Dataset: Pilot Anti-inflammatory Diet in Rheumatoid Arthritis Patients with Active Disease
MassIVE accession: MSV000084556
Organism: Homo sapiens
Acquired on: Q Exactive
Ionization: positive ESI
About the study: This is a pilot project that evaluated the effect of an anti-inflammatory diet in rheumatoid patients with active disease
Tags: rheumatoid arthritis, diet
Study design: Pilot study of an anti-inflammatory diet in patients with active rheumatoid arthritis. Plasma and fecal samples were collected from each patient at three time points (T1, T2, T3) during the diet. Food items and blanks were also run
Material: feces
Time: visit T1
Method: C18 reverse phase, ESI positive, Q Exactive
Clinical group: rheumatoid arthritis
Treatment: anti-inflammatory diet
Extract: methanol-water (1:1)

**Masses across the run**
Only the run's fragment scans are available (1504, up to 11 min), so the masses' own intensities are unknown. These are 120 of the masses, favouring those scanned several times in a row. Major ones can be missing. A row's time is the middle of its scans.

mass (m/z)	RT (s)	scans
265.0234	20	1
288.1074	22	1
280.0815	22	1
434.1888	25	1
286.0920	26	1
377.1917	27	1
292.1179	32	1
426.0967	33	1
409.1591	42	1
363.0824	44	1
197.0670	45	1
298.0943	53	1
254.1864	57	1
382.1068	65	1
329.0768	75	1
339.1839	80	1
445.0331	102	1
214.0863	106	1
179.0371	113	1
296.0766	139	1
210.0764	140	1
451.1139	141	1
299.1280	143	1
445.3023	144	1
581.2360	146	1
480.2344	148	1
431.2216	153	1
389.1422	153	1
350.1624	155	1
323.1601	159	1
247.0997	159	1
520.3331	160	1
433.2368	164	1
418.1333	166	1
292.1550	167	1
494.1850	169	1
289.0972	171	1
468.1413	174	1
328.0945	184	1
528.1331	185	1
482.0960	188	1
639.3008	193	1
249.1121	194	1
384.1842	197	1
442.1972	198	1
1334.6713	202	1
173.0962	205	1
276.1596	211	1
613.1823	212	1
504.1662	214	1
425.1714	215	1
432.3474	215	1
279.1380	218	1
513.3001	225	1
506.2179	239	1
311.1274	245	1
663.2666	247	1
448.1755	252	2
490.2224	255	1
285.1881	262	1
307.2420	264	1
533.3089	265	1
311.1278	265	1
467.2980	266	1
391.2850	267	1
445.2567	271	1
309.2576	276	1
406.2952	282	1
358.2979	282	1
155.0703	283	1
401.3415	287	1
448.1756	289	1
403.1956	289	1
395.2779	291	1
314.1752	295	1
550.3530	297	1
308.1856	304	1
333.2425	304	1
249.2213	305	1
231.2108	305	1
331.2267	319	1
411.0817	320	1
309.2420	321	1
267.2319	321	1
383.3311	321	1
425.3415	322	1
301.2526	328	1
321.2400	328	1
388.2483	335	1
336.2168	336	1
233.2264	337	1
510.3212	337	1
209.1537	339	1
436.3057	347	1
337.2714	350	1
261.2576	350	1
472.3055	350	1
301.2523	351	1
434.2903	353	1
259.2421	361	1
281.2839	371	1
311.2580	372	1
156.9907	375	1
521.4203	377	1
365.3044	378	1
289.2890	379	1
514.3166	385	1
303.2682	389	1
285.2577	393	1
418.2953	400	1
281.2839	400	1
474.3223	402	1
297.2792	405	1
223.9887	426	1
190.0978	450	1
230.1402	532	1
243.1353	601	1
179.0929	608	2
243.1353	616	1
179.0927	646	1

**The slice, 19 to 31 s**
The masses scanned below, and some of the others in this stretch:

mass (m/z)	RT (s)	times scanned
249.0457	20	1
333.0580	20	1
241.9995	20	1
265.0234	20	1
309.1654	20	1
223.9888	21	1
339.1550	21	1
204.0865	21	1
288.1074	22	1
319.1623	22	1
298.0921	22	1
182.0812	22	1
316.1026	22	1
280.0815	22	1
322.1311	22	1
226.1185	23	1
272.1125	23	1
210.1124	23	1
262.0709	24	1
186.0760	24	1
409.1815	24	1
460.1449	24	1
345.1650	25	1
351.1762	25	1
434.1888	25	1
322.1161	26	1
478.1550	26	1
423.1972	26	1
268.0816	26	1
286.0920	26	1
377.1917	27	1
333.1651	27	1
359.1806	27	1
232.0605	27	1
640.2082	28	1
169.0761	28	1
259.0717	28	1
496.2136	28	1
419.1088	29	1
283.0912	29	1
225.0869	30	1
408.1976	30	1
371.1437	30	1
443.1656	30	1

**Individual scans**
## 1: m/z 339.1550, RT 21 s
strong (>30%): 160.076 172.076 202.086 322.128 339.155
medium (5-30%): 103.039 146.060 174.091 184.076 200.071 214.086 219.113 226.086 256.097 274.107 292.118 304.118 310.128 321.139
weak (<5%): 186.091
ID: Ion C16H23N2O6+, likely [M+H]+ of C16H22N2O6; structure open.
Peaks:
- 339.155: precursor
- 322.128: C16H20NO6+ loss of NH3
- 310.128: C15H20NO6+ loss of CH3N
- 304.118: C16H18NO5+ loss of H2O + NH3
- 292.118: C15H18NO5+ loss of CH5NO
- 274.107: C15H16NO4+
- 256.097: C15H14NO3+
- 226.086: C14H12NO2+
- 219.113: C12H15N2O2+
- 214.086: C13H12NO2+
- 202.086: C12H12NO2+
- 186.091: C12H12NO+
- 184.076: C12H10NO+
- 174.091: C11H12NO+
- 172.076: C11H10NO+
- 160.076: C10H10NO+
- 146.060: C9H8NO+
- 103.039: C4H7O3+

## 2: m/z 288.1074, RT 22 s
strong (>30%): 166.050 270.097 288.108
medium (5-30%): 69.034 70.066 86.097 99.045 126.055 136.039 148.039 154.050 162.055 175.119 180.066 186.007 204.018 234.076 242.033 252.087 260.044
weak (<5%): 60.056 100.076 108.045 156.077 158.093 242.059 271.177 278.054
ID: Ion C12H18NO7+, likely [M+H]+ of C12H17NO7; structure open.
Peaks:
- 288.108: precursor
- 270.097: C12H16NO6+ loss of H2O
- 252.087: C12H14NO5+ loss of 2 H2O
- 234.076: C12H12NO4+ loss of 3 H2O
- 180.066: C9H10NO3+
- 166.050: C8H8NO3+
- 162.055: C9H8NO2+
- 154.050: C7H8NO3+
- 148.039: C8H6NO2+
- 136.039: C7H6NO2+
- 126.055: C6H8NO2+
- 108.045: C6H6NO+
- 100.076: C5H10NO+
- 99.045: C5H7O2+
- 86.097: C5H12N+
- 70.066: C4H8N+
- 69.034: C4H5O+

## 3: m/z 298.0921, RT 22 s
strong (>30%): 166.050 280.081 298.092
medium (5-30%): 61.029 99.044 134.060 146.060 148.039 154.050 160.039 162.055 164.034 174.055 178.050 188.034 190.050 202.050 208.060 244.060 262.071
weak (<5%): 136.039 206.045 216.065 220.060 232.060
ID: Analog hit: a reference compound | CC(O)(CC(Nc1cc(C(=O)O)ccc1O)C(=O)O)C(=O)O | [M+H]+ | delta -15.9949 | -O. (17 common, 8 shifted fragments) Likely C13H15NO7, observed as [M+H]+. The formula is firmer than the structure.
Peaks:
- 298.092: precursor
- 280.081: C13H14NO6+ loss of H2O
- 262.071: C13H12NO5+ loss of 2 H2O
- 244.060: C13H10NO4+ loss of 3 H2O
- 232.060: C12H10NO4+
- 216.065: C12H10NO3+
- 208.060: C10H10NO4+ loss of C3H6O3
- 206.045: C10H8NO4+ loss of C3H8O3
- 190.050: C10H8NO3+
- 178.050: C9H8NO3+
- 174.055: C10H8NO2+
- 166.050: C8H8NO3+
- 164.034: C8H6NO3+
- 162.055: C9H8NO2+
- 160.039: C9H6NO2+
- 154.050: C7H8NO3+
- 148.039: C8H6NO2+
- 146.060: C9H8NO+
- 136.039: C7H6NO2+
- 134.060: C8H8NO+

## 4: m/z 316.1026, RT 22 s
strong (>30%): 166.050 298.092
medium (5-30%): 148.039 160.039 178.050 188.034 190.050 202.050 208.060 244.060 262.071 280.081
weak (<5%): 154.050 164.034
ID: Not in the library, but it fragments like a known compound (O=C(O)c1ccc(O)c(NCC(O)C(O)C(O)CO)c1) offset by +27.9949 = +CO. 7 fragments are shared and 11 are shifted. That gives C13H17NO8 ([M+H]+). The link is tentative.
Peaks:
- 298.092: C13H16NO7+ loss of H2O
- 280.081: C13H14NO6+ loss of 2 H2O
- 262.071: C13H12NO5+ loss of 3 H2O
- 244.060: C13H10NO4+
- 208.060: C10H10NO4+
- 202.050: C11H8NO3+
- 190.050: C10H8NO3+
- 178.050: C9H8NO3+
- 166.050: C8H8NO3+
- 164.034: C8H6NO3+
- 154.050: C7H8NO3+
- 148.039: C8H6NO2+

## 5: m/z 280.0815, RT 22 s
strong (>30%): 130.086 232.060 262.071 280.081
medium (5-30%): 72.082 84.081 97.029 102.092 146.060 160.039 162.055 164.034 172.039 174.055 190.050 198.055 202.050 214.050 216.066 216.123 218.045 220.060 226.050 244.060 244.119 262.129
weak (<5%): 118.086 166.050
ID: Comes out with scan 3, and together they fit one molecule, C13H15NO7, as [M+H]+ there and [M+H-H2O]+ here. So this ion is probably C13H14NO6+.
Peaks:
- 280.081: precursor
- 262.071: C13H12NO5+ loss of H2O
- 244.060: C13H10NO4+ loss of 2 H2O
- 232.060: C12H10NO4+ loss of CH4O2
- 226.050: C13H8NO3+ loss of 3 H2O
- 220.060: C11H10NO4+ loss of C2H4O2
- 218.045: C11H8NO4+ loss of C2H6O2
- 216.066: C12H10NO3+ loss of CH2O2 + H2O
- 214.050: C12H8NO3+
- 202.050: C11H8NO3+ loss of C2H6O3
- 198.055: C12H8NO2+
- 190.050: C10H8NO3+ loss of C3H6O3
- 174.055: C10H8NO2+
- 172.039: C10H6NO2+
- 166.050: C8H8NO3+
- 164.034: C8H6NO3+
- 162.055: C9H8NO2+
- 160.039: C9H6NO2+
- 146.060: C9H8NO+
- 97.029: C5H5O2+
- 84.081: C5H10N+

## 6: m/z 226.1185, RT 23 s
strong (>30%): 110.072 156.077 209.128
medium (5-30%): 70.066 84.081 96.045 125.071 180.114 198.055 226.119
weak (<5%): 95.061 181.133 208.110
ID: Ion C10H16N3O3+, likely [M+H]+ of C10H15N3O3; structure open.
Peaks:
- 226.119: precursor
- 180.114: C9H14N3O+ loss of CH2O2
- 156.077: C6H10N3O2+ loss of C4H6O
- 125.071: C6H9N2O+
- 110.072: C5H8N3+
- 96.045: C5H6NO+
- 95.061: C5H7N2+
- 84.081: C5H10N+
- 70.066: C4H8N+

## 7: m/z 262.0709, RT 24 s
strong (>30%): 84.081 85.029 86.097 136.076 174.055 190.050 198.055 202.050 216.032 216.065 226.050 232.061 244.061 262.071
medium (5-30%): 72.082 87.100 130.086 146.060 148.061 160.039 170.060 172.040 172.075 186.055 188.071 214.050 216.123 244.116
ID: Appears at about the same time as scan 3, and the two masses fit one molecule, C13H15NO7, as [M+H]+ there and [M+H-2H2O]+ here. The ion is then C13H12NO5+.
Peaks:
- 262.071: precursor
- 244.061: C13H10NO4+ loss of H2O
- 232.061: C12H10NO4+ loss of CH2O
- 226.050: C13H8NO3+ loss of 2 H2O
- 216.065: C12H10NO3+ loss of CH2O2
- 214.050: C12H8NO3+ loss of CH4O2
- 202.050: C11H8NO3+ loss of C2H4O2
- 198.055: C12H8NO2+ loss of CH2O2 + H2O
- 190.050: C10H8NO3+ loss of C3H4O2
- 188.071: C11H10NO2+ loss of C2H2O3
- 186.055: C11H8NO2+ loss of C2H4O3
- 174.055: C10H8NO2+ loss of C3H4O3
- 172.075: C11H10NO+ loss of C2H2O4
- 172.040: C10H6NO2+ loss of C3H6O3
- 170.060: C11H8NO+ loss of C2H4O4
- 160.039: C9H6NO2+
- 146.060: C9H8NO+
- 85.029: C4H5O2+

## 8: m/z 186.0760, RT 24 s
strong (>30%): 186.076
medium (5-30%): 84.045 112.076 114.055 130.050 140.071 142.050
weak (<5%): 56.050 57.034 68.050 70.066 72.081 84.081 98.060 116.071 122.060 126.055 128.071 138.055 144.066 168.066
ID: The ion is C8H12NO4+.
Peaks:
- 186.076: precursor
- 168.066: C8H10NO3+ loss of H2O
- 144.066: C6H10NO3+ loss of C2H2O
- 142.050: C6H8NO3+ loss of C2H4O
- 140.071: C7H10NO2+ loss of CH2O2
- 138.055: C7H8NO2+ loss of CH4O2
- 130.050: C5H8NO3+ loss of C3H4O
- 128.071: C6H10NO2+ loss of C2H2O2
- 126.055: C6H8NO2+ loss of C2H4O2
- 122.060: C7H8NO+ loss of CH2O2 + H2O
- 116.071: C5H10NO2+ loss of C3H2O2
- 114.055: C5H8NO2+ loss of C3H4O2
- 112.076: C6H10NO+ loss of C2H2O3
- 98.060: C5H8NO+ loss of C3H4O3
- 84.081: C5H10N+
- 84.045: C4H6NO+
- 72.081: C4H10N+
- 70.066: C4H8N+
- 68.050: C4H6N+
- 57.034: C3H5O+
- 56.050: C3H6N+

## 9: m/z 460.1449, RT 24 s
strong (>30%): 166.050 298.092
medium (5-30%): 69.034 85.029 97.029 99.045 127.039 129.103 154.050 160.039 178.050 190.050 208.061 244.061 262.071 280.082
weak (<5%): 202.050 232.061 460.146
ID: The ion is C19H26NO12+.
Peaks:
- 460.146: precursor
- 298.092: C13H16NO7+
- 280.082: C13H14NO6+
- 262.071: C13H12NO5+
- 244.061: C13H10NO4+
- 232.061: C12H10NO4+
- 208.061: C10H10NO4+
- 202.050: C11H8NO3+
- 190.050: C10H8NO3+
- 178.050: C9H8NO3+
- 166.050: C8H8NO3+
- 160.039: C9H6NO2+
- 154.050: C7H8NO3+
- 127.039: C6H7O3+
- 99.045: C5H7O2+
- 97.029: C5H5O2+
- 85.029: C4H5O2+
- 69.034: C4H5O+

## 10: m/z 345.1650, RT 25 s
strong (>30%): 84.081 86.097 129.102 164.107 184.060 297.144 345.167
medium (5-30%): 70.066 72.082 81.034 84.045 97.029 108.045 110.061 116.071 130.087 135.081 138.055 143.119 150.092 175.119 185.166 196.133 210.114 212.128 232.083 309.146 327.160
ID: Fragments with one fitting formula: 164.107 C10H14NO+, 150.092 C9H12NO+, 143.119 C7H15N2O+, 138.055 C7H8NO2+, 135.081 C9H11O+, 130.087 C6H12NO2+, 129.102 C6H13N2O+, 86.097 C5H12N+.

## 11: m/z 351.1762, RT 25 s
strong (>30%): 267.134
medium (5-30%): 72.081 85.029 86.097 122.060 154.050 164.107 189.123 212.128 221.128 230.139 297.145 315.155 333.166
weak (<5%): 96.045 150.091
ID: Ion C14H27N2O8+, likely [M+H]+ of C14H26N2O8; structure open.
Peaks:
- 333.166: C14H25N2O7+ loss of H2O
- 315.155: C14H23N2O6+ loss of 2 H2O
- 297.145: C14H21N2O5+ loss of 3 H2O
- 267.134: C13H19N2O4+
- 230.139: C11H20NO4+
- 221.128: C12H17N2O2+
- 212.128: C11H18NO3+
- 189.123: C8H17N2O3+
- 164.107: C10H14NO+
- 154.050: C7H8NO3+
- 150.091: C9H12NO+
- 122.060: C7H8NO+
- 96.045: C5H6NO+
- 86.097: C5H12N+
- 85.029: C4H5O2+
- 72.081: C4H10N+
Possible structures for C14H26N2O8 [M+H]+ (probability):
- CC(C)CC(NCC(=O)C(O)C(O)C(O)CO)C(=O)NCC(=O)O (in silico), p=0.10
- CC(C)CC(NC(C=O)C(O)C(O)C(O)CO)C(=O)NCC(=O)O (in silico), p=0.03
- other, p=0.87

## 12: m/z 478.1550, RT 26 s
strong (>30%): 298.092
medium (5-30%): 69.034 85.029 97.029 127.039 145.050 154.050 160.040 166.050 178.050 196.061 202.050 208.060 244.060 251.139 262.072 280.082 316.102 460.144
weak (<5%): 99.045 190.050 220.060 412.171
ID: Ion C19H28NO13+, likely [M+H]+ of C19H27NO13; structure open.
Peaks:
- 298.092: C13H16NO7+
- 280.082: C13H14NO6+
- 262.072: C13H12NO5+
- 244.060: C13H10NO4+
- 220.060: C11H10NO4+
- 208.060: C10H10NO4+
- 202.050: C11H8NO3+
- 196.061: C9H10NO4+
- 190.050: C10H8NO3+
- 178.050: C9H8NO3+
- 166.050: C8H8NO3+
- 160.040: C9H6NO2+
- 154.050: C7H8NO3+
- 145.050: C6H9O4+
- 127.039: C6H7O3+
- 99.045: C5H7O2+
- 97.029: C5H5O2+
- 85.029: C4H5O2+
- 69.034: C4H5O+
Possible structures for C19H27NO13 [M+H]+ (probability):
- O=C(O)c1ccc(O)c(NC2OC(CO)C(OC3OC(CO)C(O)C(O)C3O)C(O)C2O)c1 (in silico), p=0.07
- O=C(O)c1cc(NC2OC(CO)C(OC3OC(CO)C(O)C(O)C3O)C(O)C2O)ccc1O (in silico), p=0.05
- other, p=0.88

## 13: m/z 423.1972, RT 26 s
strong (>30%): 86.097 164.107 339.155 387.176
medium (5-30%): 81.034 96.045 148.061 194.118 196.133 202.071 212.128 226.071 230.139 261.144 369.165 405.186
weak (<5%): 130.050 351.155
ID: Ion C17H31N2O10+, likely [M+H]+ of C17H30N2O10; structure open.
Peaks:
- 387.176: C17H27N2O8+ loss of 2 H2O
- 369.165: C17H25N2O7+ loss of 3 H2O
- 351.155: C17H23N2O6+
- 339.155: C16H23N2O6+
- 261.144: C11H21N2O5+
- 230.139: C11H20NO4+
- 226.071: C10H12NO5+
- 212.128: C11H18NO3+
- 202.071: C8H12NO5+
- 196.133: C11H18NO2+
- 194.118: C11H16NO2+
- 164.107: C10H14NO+
- 148.061: C5H10NO4+
- 130.050: C5H8NO3+
- 96.045: C5H6NO+
- 86.097: C5H12N+
- 81.034: C5H5O+
Possible structures for C17H30N2O10 [M+H]+ (probability):
- N-Fructosyl isoleucylglutamate, CCC(C)C(NCC1(O)OCC(O)C(O)C1O)C(=O)NC(CCC(=O)O)C(=O)O, p=0.14
- CC(C)CC(NCC(=O)C(O)C(O)C(O)CO)C(=O)NC(CCC(=O)O)C(=O)O (in silico), p=0.10
- other, p=0.76

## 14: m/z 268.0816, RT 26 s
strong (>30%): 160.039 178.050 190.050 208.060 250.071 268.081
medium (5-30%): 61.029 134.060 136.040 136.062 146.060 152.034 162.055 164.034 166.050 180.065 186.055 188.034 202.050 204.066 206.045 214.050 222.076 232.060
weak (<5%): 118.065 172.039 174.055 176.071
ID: The ion is C12H14NO6+.
Peaks:
- 268.081: precursor
- 250.071: C12H12NO5+ loss of H2O
- 232.060: C12H10NO4+ loss of 2 H2O
- 222.076: C11H12NO4+ loss of CH2O2
- 214.050: C12H8NO3+ loss of 3 H2O
- 208.060: C10H10NO4+ loss of C2H4O2
- 206.045: C10H8NO4+ loss of C2H6O2
- 204.066: C11H10NO3+ loss of CH2O2 + H2O
- 202.050: C11H8NO3+
- 190.050: C10H8NO3+ loss of C2H6O3
- 188.034: C10H6NO3+
- 186.055: C11H8NO2+
- 180.065: C9H10NO3+ loss of C3H4O3
- 178.050: C9H8NO3+ loss of C3H6O3
- 176.071: C10H10NO2+ loss of C2H4O4
- 174.055: C10H8NO2+ loss of C2H6O4
- 172.039: C10H6NO2+
- 166.050: C8H8NO3+
- 164.034: C8H6NO3+
- 162.055: C9H8NO2+
- 160.039: C9H6NO2+
- 152.034: C7H6NO3+
- 146.060: C9H8NO+
- 136.040: C7H6NO2+
- 134.060: C8H8NO+
- 118.065: C8H8N+
- 61.029: C2H5O2+

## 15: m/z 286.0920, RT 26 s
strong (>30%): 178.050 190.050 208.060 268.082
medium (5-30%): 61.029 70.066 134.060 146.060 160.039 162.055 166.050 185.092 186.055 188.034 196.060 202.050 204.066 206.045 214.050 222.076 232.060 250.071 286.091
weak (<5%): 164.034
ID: Ion C12H16NO7+, likely [M+H]+ of C12H15NO7; structure open.
Peaks:
- 286.091: precursor
- 268.082: C12H14NO6+ loss of H2O
- 250.071: C12H12NO5+ loss of 2 H2O
- 232.060: C12H10NO4+ loss of 3 H2O
- 222.076: C11H12NO4+ loss of CH2O2 + H2O
- 214.050: C12H8NO3+
- 208.060: C10H10NO4+ loss of C2H6O3
- 206.045: C10H8NO4+
- 204.066: C11H10NO3+
- 202.050: C11H8NO3+
- 196.060: C9H10NO4+ loss of C3H6O3
- 190.050: C10H8NO3+
- 188.034: C10H6NO3+
- 186.055: C11H8NO2+
- 178.050: C9H8NO3+
- 166.050: C8H8NO3+
- 164.034: C8H6NO3+
- 162.055: C9H8NO2+
- 160.039: C9H6NO2+
- 146.060: C9H8NO+
- 134.060: C8H8NO+
- 70.066: C4H8N+
- 61.029: C2H5O2+

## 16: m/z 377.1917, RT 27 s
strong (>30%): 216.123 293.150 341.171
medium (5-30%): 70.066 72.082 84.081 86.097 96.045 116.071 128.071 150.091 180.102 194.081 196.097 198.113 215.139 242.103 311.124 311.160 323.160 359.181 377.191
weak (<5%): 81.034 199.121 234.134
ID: Ion C16H29N2O8+, likely [M+H]+ of C16H28N2O8; structure open.
Peaks:
- 377.191: precursor
- 359.181: C16H27N2O7+ loss of H2O
- 341.171: C16H25N2O6+ loss of 2 H2O
- 323.160: C16H23N2O5+ loss of 3 H2O
- 311.160: C15H23N2O5+
- 311.124: C14H19N2O6+
- 293.150: C15H21N2O4+
- 242.103: C11H16NO5+
- 234.134: C10H20NO5+
- 216.123: C10H18NO4+
- 215.139: C10H19N2O3+
- 198.113: C10H16NO3+
- 196.097: C10H14NO3+
- 194.081: C10H12NO3+
- 180.102: C10H14NO2+
- 150.091: C9H12NO+
- 128.071: C6H10NO2+
- 116.071: C5H10NO2+
- 96.045: C5H6NO+
- 86.097: C5H12N+
- 84.081: C5H10N+
- 81.034: C5H5O+
- 72.082: C4H10N+
- 70.066: C4H8N+
Possible structures for C16H28N2O8 [M+H]+ (probability):
- CC(C)C(NCC(=O)C(O)C(O)C(O)CO)C(=O)N1CCCC1C(=O)O (in silico), p=0.09
- CC(C)C(NCC1(O)OC(CO)C(O)C1O)C(=O)N1CCCC1C(=O)O (in silico), p=0.05
- other, p=0.86

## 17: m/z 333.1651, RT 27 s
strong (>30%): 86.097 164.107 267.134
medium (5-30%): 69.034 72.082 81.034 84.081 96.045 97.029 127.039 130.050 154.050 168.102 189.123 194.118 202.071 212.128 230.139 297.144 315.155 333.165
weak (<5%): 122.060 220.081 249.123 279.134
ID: Comes out with scan 11, and together they fit one molecule, C14H26N2O8, as [M+H]+ there and [M+H-H2O]+ here. So this ion is probably C14H25N2O7+.
Peaks:
- 333.165: precursor
- 315.155: C14H23N2O6+ loss of H2O
- 297.144: C14H21N2O5+ loss of 2 H2O
- 279.134: C14H19N2O4+ loss of 3 H2O
- 267.134: C13H19N2O4+
- 230.139: C11H20NO4+
- 220.081: C8H14NO6+
- 212.128: C11H18NO3+
- 202.071: C8H12NO5+
- 194.118: C11H16NO2+
- 189.123: C8H17N2O3+
- 168.102: C9H14NO2+
- 164.107: C10H14NO+
- 154.050: C7H8NO3+
- 130.050: C5H8NO3+
- 127.039: C6H7O3+
- 122.060: C7H8NO+
- 97.029: C5H5O2+
- 96.045: C5H6NO+
- 86.097: C5H12N+
- 84.081: C5H10N+
- 81.034: C5H5O+
- 72.082: C4H10N+
- 69.034: C4H5O+

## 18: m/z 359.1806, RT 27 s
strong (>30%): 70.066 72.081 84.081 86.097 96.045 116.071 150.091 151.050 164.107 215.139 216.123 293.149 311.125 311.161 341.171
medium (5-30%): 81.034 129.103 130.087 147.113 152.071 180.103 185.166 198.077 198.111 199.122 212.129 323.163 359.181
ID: Appears at about the same time as scan 16, and together they fit one molecule, C16H28N2O8, as [M+H]+ there and [M+H-H2O]+ here. So this ion is probably C16H27N2O7+.
Peaks:
- 359.181: precursor
- 341.171: C16H25N2O6+ loss of H2O
- 311.161: C15H23N2O5+ loss of CH4O2
- 311.125: C14H19N2O6+
- 293.149: C15H21N2O4+
- 216.123: C10H18NO4+
- 215.139: C10H19N2O3+
- 212.129: C11H18NO3+
- 198.077: C9H12NO4+
- 185.166: C10H21N2O+
- 180.103: C10H14NO2+
- 164.107: C10H14NO+
- 152.071: C8H10NO2+
- 151.050: C7H7N2O2+
- 150.091: C9H12NO+
- 147.113: C6H15N2O2+
- 130.087: C6H12NO2+
- 129.103: C6H13N2O+
- 116.071: C5H10NO2+
- 96.045: C5H6NO+
- 86.097: C5H12N+
- 84.081: C5H10N+
- 81.034: C5H5O+
- 72.081: C4H10N+
- 70.066: C4H8N+

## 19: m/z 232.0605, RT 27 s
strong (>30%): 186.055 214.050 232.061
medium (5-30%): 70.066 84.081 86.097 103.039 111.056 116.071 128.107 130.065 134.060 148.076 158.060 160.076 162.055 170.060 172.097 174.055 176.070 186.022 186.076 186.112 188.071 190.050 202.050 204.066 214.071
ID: The ion is C12H10NO4+.
Peaks:
- 232.061: precursor
- 214.050: C12H8NO3+ loss of H2O
- 204.066: C11H10NO3+ loss of CO
- 202.050: C11H8NO3+ loss of CH2O
- 190.050: C10H8NO3+ loss of C2H2O
- 188.071: C11H10NO2+ loss of CO2
- 186.055: C11H8NO2+ loss of CH2O2
- 176.070: C10H10NO2+ loss of C2O2
- 174.055: C10H8NO2+ loss of C2H2O2
- 170.060: C11H8NO+ loss of CH2O3
- 162.055: C9H8NO2+ loss of C3H2O2
- 160.076: C10H10NO+ loss of C2O3
- 158.060: C10H8NO+ loss of C2H2O3
- 148.076: C9H10NO+ loss of C3O3
- 134.060: C8H8NO+ loss of C4H2O3
- 130.065: C9H8N+

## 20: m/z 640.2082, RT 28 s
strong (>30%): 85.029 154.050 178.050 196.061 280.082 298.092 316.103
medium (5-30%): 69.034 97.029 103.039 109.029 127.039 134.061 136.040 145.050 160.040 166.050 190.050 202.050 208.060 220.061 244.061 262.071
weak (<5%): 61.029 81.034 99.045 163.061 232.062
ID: The ion is C25H38NO18+.
Peaks:
- 316.103: C13H18NO8+
- 298.092: C13H16NO7+
- 280.082: C13H14NO6+
- 262.071: C13H12NO5+
- 244.061: C13H10NO4+
- 232.062: C12H10NO4+
- 220.061: C11H10NO4+
- 208.060: C10H10NO4+
- 202.050: C11H8NO3+
- 196.061: C9H10NO4+
- 190.050: C10H8NO3+
- 178.050: C9H8NO3+
- 166.050: C8H8NO3+
- 163.061: C6H11O5+
- 160.040: C9H6NO2+
- 154.050: C7H8NO3+
- 145.050: C6H9O4+
- 136.040: C7H6NO2+
- 134.061: C8H8NO+
- 127.039: C6H7O3+
- 109.029: C6H5O2+
- 103.039: C4H7O3+
- 99.045: C5H7O2+
- 97.029: C5H5O2+
- 85.029: C4H5O2+
- 81.034: C5H5O+
- 69.034: C4H5O+
- 61.029: C2H5O2+

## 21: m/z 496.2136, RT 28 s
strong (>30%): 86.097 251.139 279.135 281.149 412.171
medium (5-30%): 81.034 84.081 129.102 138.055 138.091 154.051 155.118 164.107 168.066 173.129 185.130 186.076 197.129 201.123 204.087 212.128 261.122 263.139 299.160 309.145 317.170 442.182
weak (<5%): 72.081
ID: Tentative composition C19H34N3O12+.
Peaks:
- 442.182: C19H28N3O9+ loss of 3 H2O
- 412.171: C18H26N3O8+
- 299.160: C14H23N2O5+
- 281.149: C14H21N2O4+
- 263.139: C14H19N2O3+
- 251.139: C13H19N2O3+
- 212.128: C11H18NO3+
- 204.087: C8H14NO5+
- 201.123: C9H17N2O3+
- 197.129: C10H17N2O2+
- 186.076: C8H12NO4+
- 185.130: C9H17N2O2+
- 173.129: C8H17N2O2+
- 168.066: C8H10NO3+
- 164.107: C10H14NO+
- 155.118: C8H15N2O+
- 154.051: C7H8NO3+
- 138.091: C8H12NO+
- 138.055: C7H8NO2+
- 129.102: C6H13N2O+
- 86.097: C5H12N+
- 84.081: C5H10N+
- 81.034: C5H5O+
- 72.081: C4H10N+

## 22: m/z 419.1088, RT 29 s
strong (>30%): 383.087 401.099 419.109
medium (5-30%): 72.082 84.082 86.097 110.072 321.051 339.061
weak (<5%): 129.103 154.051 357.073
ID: Losses from the precursor: H2O to 401.099, 2 H2O to 383.087. Formula candidates: C19H19N2O9+, score 0.89. Top candidate: [M+H]+ of C19H18N2O9. Assuming C19H19N2O9+: assigned ions: 401.099 C19H17N2O8+, 383.087 C19H15N2O7+, 357.073 C17H13N2O7+, 339.061 C17H11N2O6+, 321.051 C17H9N2O5+, 154.051 C7H8NO3+, 86.097 C5H12N+, 84.082 C5H10N+, 72.082 C4H10N+.

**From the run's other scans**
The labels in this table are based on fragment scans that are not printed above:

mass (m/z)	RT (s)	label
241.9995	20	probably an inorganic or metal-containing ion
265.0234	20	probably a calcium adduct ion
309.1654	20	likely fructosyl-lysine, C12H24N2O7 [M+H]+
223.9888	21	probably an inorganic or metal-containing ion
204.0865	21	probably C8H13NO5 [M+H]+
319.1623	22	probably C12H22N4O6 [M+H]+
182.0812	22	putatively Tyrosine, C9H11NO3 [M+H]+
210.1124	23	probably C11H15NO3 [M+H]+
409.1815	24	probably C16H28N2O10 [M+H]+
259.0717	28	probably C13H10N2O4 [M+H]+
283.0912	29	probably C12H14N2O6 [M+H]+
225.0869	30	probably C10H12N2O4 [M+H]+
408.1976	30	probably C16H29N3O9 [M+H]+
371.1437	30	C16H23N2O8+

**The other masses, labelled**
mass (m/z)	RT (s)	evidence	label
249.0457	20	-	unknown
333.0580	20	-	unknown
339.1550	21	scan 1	probably C16H22N2O6 [M+H]+
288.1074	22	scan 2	probably C12H17NO7 [M+H]+
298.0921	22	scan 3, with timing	probably [M+H-H2O]+ of the molecule that gives 316.1026 (C13H17NO8)
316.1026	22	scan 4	probably C13H17NO8 [M+H]+
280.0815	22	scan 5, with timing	probably [M+H-2H2O]+ of the molecule that gives 316.1026 (C13H17NO8)
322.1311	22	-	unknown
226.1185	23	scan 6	probably C10H15N3O3 [M+H]+
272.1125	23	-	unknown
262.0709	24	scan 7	C13H12NO5+
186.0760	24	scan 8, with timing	probably [M+H-H2O]+ of the molecule that gives 204.0865 (C8H13NO5)
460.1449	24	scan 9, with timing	probably [M+H-H2O]+ of the molecule that gives 478.1550 (C19H27NO13)
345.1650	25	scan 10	unknown
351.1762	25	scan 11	probably C14H26N2O8 [M+H]+
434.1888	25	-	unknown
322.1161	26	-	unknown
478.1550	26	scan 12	probably C19H27NO13 [M+H]+
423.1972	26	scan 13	probably C17H30N2O10 [M+H]+
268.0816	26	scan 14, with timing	probably [M+H-H2O]+ of the molecule that gives 286.0920 (C12H15NO7)
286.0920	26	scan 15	probably C12H15NO7 [M+H]+
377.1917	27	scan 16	probably C16H28N2O8 [M+H]+
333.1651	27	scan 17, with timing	probably [M+H-H2O]+ of the molecule that gives 351.1762 (C14H26N2O8)
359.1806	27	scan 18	probably C16H26N2O7 [M+H]+
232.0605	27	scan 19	C12H10NO4+
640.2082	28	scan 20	C25H38NO18+
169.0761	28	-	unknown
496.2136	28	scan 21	tentatively C19H34N3O12+
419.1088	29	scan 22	unknown
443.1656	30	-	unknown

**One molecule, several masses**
- At 21 s, 2 masses probably come from one molecule, C8H13NO5: 204.0865 [M+H]+ and 186.0760 [M+H-H2O]+.
- At 22 s, 3 masses probably come from one molecule, C13H17NO8: 316.1026 [M+H]+, 298.0921 [M+H-H2O]+ and 280.0815 [M+H-2H2O]+.
- At 25 s, 2 masses probably come from one molecule, C14H26N2O8: 351.1762 [M+H]+ and 333.1651 [M+H-H2O]+.
- At 26 s, 2 masses probably come from one molecule, C19H27NO13: 478.1550 [M+H]+ and 460.1449 [M+H-H2O]+.
- At 26 s, 2 masses probably come from one molecule, C12H15NO7: 286.0920 [M+H]+ and 268.0816 [M+H-H2O]+.